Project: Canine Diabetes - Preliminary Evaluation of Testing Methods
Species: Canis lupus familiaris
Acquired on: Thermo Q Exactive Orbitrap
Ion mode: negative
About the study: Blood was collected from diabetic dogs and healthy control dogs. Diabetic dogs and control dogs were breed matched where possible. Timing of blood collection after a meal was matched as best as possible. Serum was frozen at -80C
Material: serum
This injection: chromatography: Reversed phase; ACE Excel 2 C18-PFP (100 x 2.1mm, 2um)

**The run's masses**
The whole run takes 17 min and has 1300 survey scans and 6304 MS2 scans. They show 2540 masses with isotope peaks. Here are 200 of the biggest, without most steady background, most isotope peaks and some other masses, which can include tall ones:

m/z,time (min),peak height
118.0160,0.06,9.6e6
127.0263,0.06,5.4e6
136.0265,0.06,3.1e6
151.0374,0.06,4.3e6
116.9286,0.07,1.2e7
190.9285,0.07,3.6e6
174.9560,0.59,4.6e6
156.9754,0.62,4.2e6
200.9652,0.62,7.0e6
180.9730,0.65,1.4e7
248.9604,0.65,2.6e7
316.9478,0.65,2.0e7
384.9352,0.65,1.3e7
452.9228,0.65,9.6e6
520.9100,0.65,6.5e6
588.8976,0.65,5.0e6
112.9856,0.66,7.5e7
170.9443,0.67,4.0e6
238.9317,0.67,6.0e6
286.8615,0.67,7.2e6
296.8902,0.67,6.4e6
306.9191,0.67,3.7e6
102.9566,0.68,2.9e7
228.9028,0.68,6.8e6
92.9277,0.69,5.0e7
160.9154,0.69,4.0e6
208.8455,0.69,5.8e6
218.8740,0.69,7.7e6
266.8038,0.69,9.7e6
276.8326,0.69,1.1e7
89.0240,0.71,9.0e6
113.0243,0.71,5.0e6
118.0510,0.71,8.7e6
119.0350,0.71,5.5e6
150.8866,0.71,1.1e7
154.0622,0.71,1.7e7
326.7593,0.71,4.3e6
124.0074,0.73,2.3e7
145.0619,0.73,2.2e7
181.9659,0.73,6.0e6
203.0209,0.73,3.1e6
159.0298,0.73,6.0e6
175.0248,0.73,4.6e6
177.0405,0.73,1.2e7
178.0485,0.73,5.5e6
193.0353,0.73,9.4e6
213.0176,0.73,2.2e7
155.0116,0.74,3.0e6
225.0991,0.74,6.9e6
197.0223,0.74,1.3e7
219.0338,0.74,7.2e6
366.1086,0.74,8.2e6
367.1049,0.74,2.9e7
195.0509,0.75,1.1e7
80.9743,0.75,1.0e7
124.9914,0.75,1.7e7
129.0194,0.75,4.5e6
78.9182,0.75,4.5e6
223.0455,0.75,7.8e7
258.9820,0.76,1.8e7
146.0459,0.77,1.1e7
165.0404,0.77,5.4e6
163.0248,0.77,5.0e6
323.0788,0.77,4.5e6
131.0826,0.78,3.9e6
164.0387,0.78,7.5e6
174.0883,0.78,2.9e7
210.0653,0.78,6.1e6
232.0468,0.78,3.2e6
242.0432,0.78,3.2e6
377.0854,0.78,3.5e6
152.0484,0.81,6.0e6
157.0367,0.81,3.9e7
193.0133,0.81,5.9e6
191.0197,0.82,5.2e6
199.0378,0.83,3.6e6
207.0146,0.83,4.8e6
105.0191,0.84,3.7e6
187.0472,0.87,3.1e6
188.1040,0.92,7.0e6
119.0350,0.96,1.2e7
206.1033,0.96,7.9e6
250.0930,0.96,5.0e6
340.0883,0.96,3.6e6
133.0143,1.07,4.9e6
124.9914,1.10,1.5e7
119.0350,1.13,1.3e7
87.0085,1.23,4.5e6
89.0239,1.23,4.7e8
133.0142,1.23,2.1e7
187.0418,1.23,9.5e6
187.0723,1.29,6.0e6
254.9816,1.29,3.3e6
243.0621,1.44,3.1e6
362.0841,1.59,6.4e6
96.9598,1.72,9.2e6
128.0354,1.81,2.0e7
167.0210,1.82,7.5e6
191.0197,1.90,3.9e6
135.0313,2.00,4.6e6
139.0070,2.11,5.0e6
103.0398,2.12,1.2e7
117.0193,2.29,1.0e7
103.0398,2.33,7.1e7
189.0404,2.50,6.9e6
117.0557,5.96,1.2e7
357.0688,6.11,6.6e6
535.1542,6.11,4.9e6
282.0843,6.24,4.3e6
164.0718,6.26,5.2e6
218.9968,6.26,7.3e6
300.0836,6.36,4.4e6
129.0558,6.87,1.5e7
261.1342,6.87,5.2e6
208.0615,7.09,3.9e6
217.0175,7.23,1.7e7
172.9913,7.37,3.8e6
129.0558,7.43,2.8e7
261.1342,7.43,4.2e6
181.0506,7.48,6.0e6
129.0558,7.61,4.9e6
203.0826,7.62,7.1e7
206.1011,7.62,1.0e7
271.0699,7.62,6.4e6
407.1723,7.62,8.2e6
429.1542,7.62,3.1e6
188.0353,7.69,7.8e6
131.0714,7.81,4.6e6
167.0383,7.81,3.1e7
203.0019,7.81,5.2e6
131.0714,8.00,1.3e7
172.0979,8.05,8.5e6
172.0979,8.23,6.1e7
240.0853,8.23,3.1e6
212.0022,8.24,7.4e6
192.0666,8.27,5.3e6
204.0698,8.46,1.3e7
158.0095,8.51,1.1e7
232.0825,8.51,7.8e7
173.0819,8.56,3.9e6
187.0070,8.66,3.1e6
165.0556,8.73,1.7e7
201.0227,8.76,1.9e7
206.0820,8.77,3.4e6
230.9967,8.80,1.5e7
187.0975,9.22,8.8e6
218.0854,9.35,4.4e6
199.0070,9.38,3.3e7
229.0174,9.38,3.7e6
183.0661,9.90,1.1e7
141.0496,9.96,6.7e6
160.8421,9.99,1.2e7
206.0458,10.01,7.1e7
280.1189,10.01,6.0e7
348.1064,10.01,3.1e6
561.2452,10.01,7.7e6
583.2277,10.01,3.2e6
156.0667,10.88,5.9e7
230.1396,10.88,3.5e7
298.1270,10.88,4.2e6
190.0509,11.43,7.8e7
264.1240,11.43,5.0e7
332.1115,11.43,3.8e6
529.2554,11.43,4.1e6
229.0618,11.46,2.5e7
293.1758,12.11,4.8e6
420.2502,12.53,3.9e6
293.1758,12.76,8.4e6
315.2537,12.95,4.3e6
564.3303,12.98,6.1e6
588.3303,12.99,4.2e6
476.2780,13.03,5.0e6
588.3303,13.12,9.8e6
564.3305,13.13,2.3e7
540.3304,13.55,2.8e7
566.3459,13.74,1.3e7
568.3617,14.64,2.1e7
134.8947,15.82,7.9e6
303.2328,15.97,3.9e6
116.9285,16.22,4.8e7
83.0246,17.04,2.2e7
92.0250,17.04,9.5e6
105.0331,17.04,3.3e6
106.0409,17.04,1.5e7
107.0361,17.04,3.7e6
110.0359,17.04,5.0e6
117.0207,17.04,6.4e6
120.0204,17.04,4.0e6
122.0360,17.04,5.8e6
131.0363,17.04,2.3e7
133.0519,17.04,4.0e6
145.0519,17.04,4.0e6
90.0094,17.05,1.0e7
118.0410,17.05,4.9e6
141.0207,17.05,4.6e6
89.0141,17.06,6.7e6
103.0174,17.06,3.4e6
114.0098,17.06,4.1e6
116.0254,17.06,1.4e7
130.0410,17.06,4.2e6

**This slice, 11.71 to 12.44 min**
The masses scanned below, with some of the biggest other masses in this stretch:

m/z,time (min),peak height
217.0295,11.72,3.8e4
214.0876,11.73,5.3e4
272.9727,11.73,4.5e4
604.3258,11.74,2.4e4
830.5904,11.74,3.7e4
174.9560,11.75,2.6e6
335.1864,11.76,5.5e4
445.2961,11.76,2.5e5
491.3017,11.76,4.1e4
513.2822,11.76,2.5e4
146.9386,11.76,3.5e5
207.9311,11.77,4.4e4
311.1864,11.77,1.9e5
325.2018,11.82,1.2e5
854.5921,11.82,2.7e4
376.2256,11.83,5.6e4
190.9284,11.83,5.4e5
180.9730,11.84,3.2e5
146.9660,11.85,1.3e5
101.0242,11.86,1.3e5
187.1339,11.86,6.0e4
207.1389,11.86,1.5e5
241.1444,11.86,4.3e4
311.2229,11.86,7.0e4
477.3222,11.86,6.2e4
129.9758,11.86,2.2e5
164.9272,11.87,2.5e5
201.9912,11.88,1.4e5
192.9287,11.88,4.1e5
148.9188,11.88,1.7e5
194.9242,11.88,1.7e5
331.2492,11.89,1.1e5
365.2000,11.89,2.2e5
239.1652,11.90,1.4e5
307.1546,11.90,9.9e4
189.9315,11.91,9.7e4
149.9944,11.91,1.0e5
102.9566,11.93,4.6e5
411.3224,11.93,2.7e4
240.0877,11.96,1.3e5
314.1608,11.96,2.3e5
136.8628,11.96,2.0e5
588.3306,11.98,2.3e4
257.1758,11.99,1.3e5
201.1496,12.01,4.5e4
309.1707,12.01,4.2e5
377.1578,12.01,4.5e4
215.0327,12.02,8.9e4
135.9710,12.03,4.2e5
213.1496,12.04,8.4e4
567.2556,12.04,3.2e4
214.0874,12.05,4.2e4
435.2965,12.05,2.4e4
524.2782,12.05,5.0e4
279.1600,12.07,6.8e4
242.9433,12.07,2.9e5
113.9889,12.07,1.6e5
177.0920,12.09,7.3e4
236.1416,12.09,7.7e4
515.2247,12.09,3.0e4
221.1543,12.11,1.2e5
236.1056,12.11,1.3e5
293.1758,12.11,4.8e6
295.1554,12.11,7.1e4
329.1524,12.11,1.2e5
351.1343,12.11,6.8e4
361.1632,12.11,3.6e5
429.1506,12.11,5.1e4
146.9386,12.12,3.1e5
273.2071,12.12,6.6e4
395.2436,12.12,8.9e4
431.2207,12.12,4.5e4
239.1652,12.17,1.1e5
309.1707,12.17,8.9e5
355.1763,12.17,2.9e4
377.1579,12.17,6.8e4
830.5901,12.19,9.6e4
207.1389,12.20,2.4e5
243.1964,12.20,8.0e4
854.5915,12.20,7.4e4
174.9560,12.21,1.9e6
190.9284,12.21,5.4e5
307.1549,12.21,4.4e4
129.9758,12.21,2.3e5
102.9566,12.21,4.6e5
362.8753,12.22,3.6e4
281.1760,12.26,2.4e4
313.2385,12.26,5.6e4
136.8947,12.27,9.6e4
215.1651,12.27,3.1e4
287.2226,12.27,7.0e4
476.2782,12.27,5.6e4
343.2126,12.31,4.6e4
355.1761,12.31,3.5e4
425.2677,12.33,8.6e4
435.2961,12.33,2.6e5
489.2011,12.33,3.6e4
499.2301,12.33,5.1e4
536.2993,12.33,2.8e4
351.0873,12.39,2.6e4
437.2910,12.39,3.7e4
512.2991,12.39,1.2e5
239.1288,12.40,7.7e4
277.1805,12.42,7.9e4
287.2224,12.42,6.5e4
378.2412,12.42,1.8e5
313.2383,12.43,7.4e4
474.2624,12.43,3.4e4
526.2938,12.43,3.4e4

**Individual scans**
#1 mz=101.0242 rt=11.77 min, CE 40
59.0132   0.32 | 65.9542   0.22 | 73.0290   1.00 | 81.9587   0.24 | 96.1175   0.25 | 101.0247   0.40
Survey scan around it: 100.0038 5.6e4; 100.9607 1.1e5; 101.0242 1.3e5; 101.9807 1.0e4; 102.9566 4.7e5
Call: Mass differences fit CO to 73.0290, C2H2O to 59.0132.

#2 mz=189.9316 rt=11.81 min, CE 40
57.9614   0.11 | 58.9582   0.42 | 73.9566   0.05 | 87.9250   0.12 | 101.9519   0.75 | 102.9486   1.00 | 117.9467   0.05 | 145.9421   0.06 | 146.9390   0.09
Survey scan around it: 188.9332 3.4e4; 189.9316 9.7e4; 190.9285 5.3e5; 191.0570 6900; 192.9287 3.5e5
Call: Reads as inorganic or metal-containing ion.

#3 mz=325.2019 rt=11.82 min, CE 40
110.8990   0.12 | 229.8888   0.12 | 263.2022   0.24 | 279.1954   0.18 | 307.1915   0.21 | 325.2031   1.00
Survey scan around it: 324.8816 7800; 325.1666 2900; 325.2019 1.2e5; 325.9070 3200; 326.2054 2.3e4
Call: Composition C18H29O5-; not identified further.
Assigned peaks:
m/z 263.2022 C17H27O2- (loss of CH2O3)
m/z 307.1915 C18H27O4- (loss of H2O)
m/z 325.2031 C18H29O5- (precursor)

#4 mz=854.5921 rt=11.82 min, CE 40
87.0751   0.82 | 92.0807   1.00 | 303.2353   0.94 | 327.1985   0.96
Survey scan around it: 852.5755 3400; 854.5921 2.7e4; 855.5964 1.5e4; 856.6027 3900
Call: Ion formula probably C47H85NO10P-.

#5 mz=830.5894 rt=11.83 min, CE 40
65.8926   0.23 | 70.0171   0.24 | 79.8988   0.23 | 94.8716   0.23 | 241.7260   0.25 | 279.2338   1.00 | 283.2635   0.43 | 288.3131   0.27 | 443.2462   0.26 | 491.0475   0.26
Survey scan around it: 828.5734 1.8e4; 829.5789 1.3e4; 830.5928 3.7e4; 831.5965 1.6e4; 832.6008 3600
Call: Composition C45H85NO10P-; not identified further. A better scan would help confirm this.

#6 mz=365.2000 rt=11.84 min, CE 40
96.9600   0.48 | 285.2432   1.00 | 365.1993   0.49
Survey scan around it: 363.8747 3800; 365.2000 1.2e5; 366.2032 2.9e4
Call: Mass differences fit SO3 to 285.2432. Tentative formulas, best first: C17H33O6S- 0.68. If right, neutral C17H34O6S, [M-H]-. If C17H33O6S-: assigned product ions: 285.2432 C17H33O3-, 96.9600 HO4S-.

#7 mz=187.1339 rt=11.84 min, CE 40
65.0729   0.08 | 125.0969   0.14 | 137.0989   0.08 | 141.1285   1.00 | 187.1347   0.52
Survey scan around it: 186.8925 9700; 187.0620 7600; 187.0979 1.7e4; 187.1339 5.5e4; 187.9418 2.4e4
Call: Composition C10H19O3-; not identified further.
Assigned peaks:
m/z 125.0969 C8H13O- (loss of C2H6O2)
m/z 141.1285 C9H17O- (loss of CH2O2)
m/z 187.1347 C10H19O3- (precursor)

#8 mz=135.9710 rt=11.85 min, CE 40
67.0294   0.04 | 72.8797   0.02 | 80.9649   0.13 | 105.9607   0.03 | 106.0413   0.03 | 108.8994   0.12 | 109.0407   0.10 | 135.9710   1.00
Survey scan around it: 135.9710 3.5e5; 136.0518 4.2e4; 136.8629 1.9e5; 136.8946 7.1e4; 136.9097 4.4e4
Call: C2H2NO4S-; most likely C2H3NO4S as [M-H]-. No structure assigned.

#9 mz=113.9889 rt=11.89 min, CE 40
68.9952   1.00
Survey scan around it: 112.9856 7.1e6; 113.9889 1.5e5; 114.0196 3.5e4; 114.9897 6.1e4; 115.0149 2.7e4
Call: Likely Trifluoroacetic acid, O=C(O)C(F)(F)F (C2HF3O2, [M-H]-). Class: Carboxylic acids and derivatives. The selected precursor is its M+1 isotope peak.

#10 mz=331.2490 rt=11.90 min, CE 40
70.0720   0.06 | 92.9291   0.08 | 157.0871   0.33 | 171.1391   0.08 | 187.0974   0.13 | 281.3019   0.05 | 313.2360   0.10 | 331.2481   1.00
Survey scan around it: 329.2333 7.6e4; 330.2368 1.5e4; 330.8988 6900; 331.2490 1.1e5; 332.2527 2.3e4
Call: C18H35O5-; most likely C18H36O5 as [M-H]-. No structure assigned.
Assigned peaks:
m/z 157.0871 C8H13O3- (loss of C10H22O2)
m/z 171.1391 C10H19O2- (loss of C8H16O3)
m/z 187.0974 C9H15O4- (loss of C9H20O)
m/z 331.2481 C18H35O5- (precursor)

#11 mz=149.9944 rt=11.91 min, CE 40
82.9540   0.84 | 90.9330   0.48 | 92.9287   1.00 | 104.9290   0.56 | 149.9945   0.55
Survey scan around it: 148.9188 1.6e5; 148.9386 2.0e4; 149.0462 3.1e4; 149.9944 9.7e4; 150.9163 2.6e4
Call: Reads as inorganic or metal-containing ion.

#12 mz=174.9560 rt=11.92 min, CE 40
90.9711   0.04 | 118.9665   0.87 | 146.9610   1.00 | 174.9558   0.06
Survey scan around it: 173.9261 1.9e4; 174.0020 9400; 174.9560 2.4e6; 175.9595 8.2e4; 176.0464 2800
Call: Reads as calcium adduct ion (CaC3H3O6-).

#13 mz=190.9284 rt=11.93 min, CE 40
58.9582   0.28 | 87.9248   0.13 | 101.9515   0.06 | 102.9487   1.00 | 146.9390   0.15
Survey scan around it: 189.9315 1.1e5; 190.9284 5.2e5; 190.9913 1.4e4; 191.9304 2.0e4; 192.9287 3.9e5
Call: Reads as inorganic or metal-containing ion.

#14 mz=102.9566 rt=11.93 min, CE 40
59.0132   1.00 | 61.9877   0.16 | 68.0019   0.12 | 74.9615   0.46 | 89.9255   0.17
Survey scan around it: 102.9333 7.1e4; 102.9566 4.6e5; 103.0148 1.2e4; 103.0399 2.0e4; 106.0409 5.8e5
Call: Reads as inorganic or metal-containing ion. A better scan would help confirm this.

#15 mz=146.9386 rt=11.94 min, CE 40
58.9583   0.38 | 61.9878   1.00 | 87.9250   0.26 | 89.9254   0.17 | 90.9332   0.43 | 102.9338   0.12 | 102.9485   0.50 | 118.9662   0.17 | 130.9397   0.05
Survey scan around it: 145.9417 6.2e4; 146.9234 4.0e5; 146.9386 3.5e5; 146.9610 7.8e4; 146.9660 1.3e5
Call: Reads as inorganic or metal-containing ion. The spectrum may be mixed.

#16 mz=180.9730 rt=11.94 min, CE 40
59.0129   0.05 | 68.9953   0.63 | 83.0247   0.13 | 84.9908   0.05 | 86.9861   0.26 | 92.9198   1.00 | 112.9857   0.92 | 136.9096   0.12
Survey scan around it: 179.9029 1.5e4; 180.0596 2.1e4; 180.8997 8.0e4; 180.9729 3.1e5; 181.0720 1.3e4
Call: Composition C3HF3NaO4-; not identified further. This ion alone may not settle the call.
Assigned peaks:
m/z 68.9953 CF3- (loss of C2HNaO4)
m/z 84.9908 CF3O- (loss of C2HNaO3)
m/z 86.9861 CHFNaO2- (loss of C2F2O2)
m/z 112.9857 C2F3O2- (loss of CHNaO2)

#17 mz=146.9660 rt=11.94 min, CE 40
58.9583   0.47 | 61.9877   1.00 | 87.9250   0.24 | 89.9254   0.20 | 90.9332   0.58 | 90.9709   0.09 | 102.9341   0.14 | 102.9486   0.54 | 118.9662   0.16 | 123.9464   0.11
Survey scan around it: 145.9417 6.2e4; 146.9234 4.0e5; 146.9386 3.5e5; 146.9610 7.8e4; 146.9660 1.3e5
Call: Reads as inorganic or metal-containing ion. The spectrum may be mixed.

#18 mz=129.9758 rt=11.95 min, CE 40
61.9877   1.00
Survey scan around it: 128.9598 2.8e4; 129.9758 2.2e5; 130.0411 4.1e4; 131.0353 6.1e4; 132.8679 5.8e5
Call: Reads as inorganic or metal-containing ion. A better scan would help confirm this.

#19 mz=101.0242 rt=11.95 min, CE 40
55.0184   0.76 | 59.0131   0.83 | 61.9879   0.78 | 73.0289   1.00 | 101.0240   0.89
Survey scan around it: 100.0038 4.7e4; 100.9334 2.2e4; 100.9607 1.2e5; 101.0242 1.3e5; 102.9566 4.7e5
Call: Ion formula probably C4H5O3-. The spectrum may be mixed.
Assigned peaks:
m/z 55.0184 C3H3O- (loss of CH2O2)
m/z 59.0131 C2H3O2- (loss of C2H2O)
m/z 73.0289 C3H5O2- (loss of CO)
m/z 101.0240 C4H5O3- (precursor)

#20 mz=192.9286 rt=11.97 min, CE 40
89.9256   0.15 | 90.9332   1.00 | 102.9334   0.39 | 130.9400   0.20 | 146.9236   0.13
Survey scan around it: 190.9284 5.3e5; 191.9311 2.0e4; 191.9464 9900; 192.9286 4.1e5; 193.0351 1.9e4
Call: Reads as inorganic or metal-containing ion.

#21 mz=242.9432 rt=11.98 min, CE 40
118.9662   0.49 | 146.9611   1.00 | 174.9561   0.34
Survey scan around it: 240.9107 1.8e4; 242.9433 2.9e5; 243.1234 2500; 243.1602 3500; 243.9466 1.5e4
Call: Reads as inorganic or metal-containing ion. A better scan would help confirm this.

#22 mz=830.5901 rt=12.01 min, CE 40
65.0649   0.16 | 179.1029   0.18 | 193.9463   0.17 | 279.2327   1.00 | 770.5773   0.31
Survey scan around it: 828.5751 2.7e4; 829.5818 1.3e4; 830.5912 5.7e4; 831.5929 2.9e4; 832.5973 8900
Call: A weak lead: PC 36:2, C44H84NO8P, [M+HCOO]-.
Assigned peaks:
m/z 279.2327 C18H31O2-

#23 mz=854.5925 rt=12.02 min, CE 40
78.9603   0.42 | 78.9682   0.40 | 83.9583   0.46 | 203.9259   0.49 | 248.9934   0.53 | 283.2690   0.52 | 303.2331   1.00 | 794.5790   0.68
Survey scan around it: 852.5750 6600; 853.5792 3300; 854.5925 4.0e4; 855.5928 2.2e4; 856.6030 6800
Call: Composition C47H85NO10P-; not identified further. A better scan would help confirm this.

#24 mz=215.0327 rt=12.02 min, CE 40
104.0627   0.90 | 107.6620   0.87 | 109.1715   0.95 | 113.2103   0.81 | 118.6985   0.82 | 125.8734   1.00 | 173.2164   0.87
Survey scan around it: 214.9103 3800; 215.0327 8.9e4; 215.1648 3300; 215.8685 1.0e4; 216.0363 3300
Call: Ion formula probably C5H12O7P-. Some main peaks are unassigned, so the spectrum may be mixed.

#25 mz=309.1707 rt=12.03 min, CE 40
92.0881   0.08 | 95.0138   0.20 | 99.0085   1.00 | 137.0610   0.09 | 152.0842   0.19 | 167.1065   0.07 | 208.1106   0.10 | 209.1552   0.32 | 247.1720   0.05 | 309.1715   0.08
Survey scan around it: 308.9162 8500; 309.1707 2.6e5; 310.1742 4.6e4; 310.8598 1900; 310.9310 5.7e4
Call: Composition C17H25O5-; not identified further.
Assigned peaks:
m/z 95.0138 C5H3O2-
m/z 99.0085 C4H3O3-
m/z 137.0610 C8H9O2- (loss of C9H16O3)
m/z 152.0842 C9H12O2-•
m/z 208.1106 C12H16O3-•
m/z 209.1552 C13H21O2- (loss of C4H4O3)
m/z 309.1715 C17H25O5- (precursor)

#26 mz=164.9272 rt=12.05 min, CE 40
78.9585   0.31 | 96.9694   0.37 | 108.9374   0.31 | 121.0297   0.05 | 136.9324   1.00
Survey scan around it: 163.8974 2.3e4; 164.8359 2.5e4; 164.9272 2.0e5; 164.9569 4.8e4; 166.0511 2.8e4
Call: Reads as inorganic or metal-containing ion.

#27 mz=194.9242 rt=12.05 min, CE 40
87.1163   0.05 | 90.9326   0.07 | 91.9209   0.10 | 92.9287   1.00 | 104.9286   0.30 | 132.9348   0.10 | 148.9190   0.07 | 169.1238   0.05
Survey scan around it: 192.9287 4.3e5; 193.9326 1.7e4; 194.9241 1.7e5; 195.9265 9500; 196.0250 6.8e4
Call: Reads as inorganic or metal-containing ion.

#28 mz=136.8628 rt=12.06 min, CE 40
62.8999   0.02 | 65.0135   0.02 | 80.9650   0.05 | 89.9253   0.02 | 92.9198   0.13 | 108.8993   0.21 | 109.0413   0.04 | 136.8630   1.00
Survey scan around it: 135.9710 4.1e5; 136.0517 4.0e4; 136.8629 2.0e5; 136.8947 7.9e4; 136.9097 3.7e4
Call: Reads as inorganic or metal-containing ion.

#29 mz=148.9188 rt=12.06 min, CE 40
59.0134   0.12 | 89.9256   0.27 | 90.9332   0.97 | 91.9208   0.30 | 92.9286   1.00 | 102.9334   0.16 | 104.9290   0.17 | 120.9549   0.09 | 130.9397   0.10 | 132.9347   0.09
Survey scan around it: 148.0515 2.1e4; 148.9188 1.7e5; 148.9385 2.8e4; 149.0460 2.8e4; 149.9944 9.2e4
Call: Reads as inorganic or metal-containing ion.

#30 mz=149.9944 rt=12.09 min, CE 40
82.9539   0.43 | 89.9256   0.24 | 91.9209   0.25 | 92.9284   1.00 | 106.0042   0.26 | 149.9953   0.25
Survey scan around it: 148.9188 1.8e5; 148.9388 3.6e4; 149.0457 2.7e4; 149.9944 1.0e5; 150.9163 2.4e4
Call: Reads as inorganic or metal-containing ion.

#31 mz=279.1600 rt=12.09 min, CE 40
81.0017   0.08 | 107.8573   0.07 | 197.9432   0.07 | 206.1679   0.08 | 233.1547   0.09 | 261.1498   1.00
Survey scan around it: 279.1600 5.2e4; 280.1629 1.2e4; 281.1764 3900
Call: Composition C16H23O4-; not identified further.
Assigned peaks:
m/z 233.1547 C15H21O2- (loss of CH2O2)
m/z 261.1498 C16H21O3- (loss of H2O)

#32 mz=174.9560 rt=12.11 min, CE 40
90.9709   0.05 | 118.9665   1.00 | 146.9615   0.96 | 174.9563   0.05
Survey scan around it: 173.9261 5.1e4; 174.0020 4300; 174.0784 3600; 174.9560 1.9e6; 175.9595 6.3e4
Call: Reads as calcium adduct ion (CaC3H3O6-).

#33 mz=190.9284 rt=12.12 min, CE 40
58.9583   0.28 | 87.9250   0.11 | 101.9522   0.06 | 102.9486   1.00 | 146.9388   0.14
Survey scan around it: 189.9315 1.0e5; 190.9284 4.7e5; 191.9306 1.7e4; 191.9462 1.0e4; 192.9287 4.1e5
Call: Reads as inorganic or metal-containing ion.

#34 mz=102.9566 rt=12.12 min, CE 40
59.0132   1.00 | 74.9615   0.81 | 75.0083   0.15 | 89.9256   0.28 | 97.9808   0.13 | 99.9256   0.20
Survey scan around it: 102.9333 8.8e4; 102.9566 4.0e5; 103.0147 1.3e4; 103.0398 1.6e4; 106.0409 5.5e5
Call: Reads as inorganic or metal-containing ion.

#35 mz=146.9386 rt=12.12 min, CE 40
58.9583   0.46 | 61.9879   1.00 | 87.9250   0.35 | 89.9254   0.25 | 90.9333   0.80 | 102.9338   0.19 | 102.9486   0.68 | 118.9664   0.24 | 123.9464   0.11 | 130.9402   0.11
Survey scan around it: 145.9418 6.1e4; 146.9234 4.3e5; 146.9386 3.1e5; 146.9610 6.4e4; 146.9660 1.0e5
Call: Reads as inorganic or metal-containing ion. The spectrum may be mixed.

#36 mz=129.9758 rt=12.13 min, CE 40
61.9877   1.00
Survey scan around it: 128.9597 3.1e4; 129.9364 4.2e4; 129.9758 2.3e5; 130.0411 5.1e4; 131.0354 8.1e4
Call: Reads as inorganic or metal-containing ion.

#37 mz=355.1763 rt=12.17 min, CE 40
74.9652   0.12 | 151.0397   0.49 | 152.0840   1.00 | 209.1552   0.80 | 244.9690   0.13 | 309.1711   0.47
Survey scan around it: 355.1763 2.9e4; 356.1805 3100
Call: Ion formula probably C18H27O7-.
Assigned peaks:
m/z 151.0397 C8H7O3-
m/z 152.0840 C9H12O2-•
m/z 209.1552 C13H21O2- (loss of C5H6O5)
m/z 309.1711 C17H25O5- (loss of CH2O2)

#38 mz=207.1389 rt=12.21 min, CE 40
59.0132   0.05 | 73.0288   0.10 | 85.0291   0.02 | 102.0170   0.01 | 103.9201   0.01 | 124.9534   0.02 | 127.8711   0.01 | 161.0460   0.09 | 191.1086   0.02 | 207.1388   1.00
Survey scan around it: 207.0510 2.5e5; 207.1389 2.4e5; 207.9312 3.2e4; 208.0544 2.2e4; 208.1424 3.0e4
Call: Composition C13H19O2-; not identified further.
Assigned peaks:
m/z 59.0132 C2H3O2- (loss of C11H16)
m/z 73.0288 C3H5O2- (loss of C10H14)
m/z 85.0291 C4H5O2- (loss of C9H14)
m/z 191.1086 C12H15O2- (loss of CH4)
m/z 207.1388 C13H19O2- (precursor)

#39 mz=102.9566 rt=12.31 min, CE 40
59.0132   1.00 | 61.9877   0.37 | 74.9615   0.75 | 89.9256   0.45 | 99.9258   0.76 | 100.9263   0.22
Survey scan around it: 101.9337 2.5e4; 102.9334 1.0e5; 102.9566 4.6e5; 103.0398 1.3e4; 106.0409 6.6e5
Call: Reads as inorganic or metal-containing ion.

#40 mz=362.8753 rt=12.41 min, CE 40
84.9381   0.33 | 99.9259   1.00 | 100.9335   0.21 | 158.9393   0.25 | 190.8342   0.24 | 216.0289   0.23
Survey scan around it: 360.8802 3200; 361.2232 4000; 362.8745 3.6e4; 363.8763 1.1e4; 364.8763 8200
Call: Reads as inorganic or metal-containing ion.

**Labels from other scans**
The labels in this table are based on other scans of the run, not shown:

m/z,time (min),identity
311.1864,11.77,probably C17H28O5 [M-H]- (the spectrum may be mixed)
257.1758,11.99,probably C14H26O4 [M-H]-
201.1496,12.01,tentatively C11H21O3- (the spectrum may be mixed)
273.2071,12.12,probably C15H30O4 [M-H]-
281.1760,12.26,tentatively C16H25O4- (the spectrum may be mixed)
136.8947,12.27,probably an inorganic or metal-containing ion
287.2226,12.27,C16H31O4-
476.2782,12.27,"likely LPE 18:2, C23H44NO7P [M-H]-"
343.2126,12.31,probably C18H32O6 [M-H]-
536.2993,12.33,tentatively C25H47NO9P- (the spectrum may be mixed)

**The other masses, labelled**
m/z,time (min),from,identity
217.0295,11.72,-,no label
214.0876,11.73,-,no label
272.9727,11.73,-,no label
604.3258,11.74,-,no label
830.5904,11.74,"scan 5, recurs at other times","probably C45H85NO10P- (perhaps background, or a peak's tail)"
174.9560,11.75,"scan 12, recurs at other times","probably a calcium adduct ion (perhaps background, or a peak's tail)"
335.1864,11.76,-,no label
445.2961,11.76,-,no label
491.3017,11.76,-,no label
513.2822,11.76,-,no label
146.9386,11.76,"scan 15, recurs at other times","probably an inorganic or metal-containing ion (perhaps background, or a peak's tail)"
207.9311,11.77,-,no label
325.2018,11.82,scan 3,C18H29O5-
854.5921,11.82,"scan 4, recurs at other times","tentatively C47H85NO10P- (perhaps background, or a peak's tail)"
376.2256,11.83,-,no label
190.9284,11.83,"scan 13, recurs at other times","probably an inorganic or metal-containing ion (perhaps background, or a peak's tail)"
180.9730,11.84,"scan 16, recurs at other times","probably C3HF3NaO4- (perhaps background, or a peak's tail)"
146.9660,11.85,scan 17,probably an inorganic or metal-containing ion
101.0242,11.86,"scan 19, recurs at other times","tentatively C4H5O3- (the spectrum may be mixed) (perhaps background, or a peak's tail)"
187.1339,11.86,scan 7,C10H19O3-
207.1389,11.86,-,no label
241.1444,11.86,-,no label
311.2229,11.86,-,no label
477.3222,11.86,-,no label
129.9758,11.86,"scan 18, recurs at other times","probably an inorganic or metal-containing ion (perhaps background, or a peak's tail)"
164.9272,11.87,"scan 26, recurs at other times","probably an inorganic or metal-containing ion (perhaps background, or a peak's tail)"
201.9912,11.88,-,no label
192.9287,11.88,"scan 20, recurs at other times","probably an inorganic or metal-containing ion (perhaps background, or a peak's tail)"
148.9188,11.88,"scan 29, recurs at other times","probably an inorganic or metal-containing ion (perhaps background, or a peak's tail)"
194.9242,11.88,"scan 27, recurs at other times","probably an inorganic or metal-containing ion (perhaps background, or a peak's tail)"
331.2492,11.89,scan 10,probably C18H36O5 [M-H]-
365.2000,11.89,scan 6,no label
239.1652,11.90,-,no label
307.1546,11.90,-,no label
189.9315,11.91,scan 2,probably an inorganic or metal-containing ion
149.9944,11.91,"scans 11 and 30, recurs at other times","probably an inorganic or metal-containing ion (perhaps background, or a peak's tail)"
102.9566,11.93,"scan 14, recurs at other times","probably an inorganic or metal-containing ion (perhaps background, or a peak's tail)"
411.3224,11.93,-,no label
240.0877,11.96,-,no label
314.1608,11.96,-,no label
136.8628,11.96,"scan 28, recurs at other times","probably an inorganic or metal-containing ion (perhaps background, or a peak's tail)"
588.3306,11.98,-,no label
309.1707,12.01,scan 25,C17H25O5-
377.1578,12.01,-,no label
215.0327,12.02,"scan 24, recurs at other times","tentatively C5H12O7P- (the spectrum may be mixed) (perhaps background, or a peak's tail)"
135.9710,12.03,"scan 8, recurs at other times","probably C2H3NO4S [M-H]- (perhaps background, or a peak's tail)"
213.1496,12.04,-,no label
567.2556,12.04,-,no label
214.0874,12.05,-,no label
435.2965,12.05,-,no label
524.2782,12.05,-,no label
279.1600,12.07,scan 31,C16H23O4-
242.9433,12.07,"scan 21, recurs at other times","probably an inorganic or metal-containing ion (perhaps background, or a peak's tail)"
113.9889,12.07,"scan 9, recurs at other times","perhaps an isotope peak of C2F3O2- (perhaps background, or a peak's tail)"
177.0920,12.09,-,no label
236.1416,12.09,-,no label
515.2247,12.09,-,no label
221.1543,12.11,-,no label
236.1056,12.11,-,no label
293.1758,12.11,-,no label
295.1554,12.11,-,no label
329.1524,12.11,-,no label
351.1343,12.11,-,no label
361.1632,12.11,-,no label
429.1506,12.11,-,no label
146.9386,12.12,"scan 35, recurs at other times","probably an inorganic or metal-containing ion (perhaps background, or a peak's tail)"
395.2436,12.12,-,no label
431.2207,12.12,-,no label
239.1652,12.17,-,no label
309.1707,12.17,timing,probably [M-H]- of the molecule that gives 355.1763 (tentatively C17H26O5)
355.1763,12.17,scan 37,"tentatively C18H27O7-, which with 309.1707 and 377.1579 fits [M+HCOO]- of C17H26O5"
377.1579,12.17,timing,probably [M-H+HCOONa]- of the molecule that gives 355.1763 (tentatively C17H26O5)
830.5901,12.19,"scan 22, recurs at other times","tentatively PC 36:2, C44H84NO8P [M+HCOO]- (perhaps background, or a peak's tail)"
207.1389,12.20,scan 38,C13H19O2-
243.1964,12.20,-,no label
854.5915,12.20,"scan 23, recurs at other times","probably C47H85NO10P- (perhaps background, or a peak's tail)"
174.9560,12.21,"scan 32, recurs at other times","probably a calcium adduct ion (perhaps background, or a peak's tail)"
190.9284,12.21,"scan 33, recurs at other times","probably an inorganic or metal-containing ion (perhaps background, or a peak's tail)"
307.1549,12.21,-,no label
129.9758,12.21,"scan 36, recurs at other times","probably an inorganic or metal-containing ion (perhaps background, or a peak's tail)"
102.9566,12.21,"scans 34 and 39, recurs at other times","probably an inorganic or metal-containing ion (perhaps background, or a peak's tail)"
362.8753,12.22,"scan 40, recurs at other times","probably an inorganic or metal-containing ion (perhaps background, or a peak's tail)"
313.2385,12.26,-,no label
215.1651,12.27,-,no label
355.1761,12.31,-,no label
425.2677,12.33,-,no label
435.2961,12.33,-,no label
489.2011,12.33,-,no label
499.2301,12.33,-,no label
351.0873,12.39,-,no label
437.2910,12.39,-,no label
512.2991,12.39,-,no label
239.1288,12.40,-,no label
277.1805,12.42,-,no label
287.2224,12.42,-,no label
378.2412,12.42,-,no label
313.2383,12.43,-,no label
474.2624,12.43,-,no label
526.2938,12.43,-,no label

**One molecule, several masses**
- At 12.17 min, 3 masses probably come from one molecule, C17H26O5: 355.1763 [M+HCOO]-, 309.1707 [M-H]- and 377.1579 [M-H+HCOONa]-.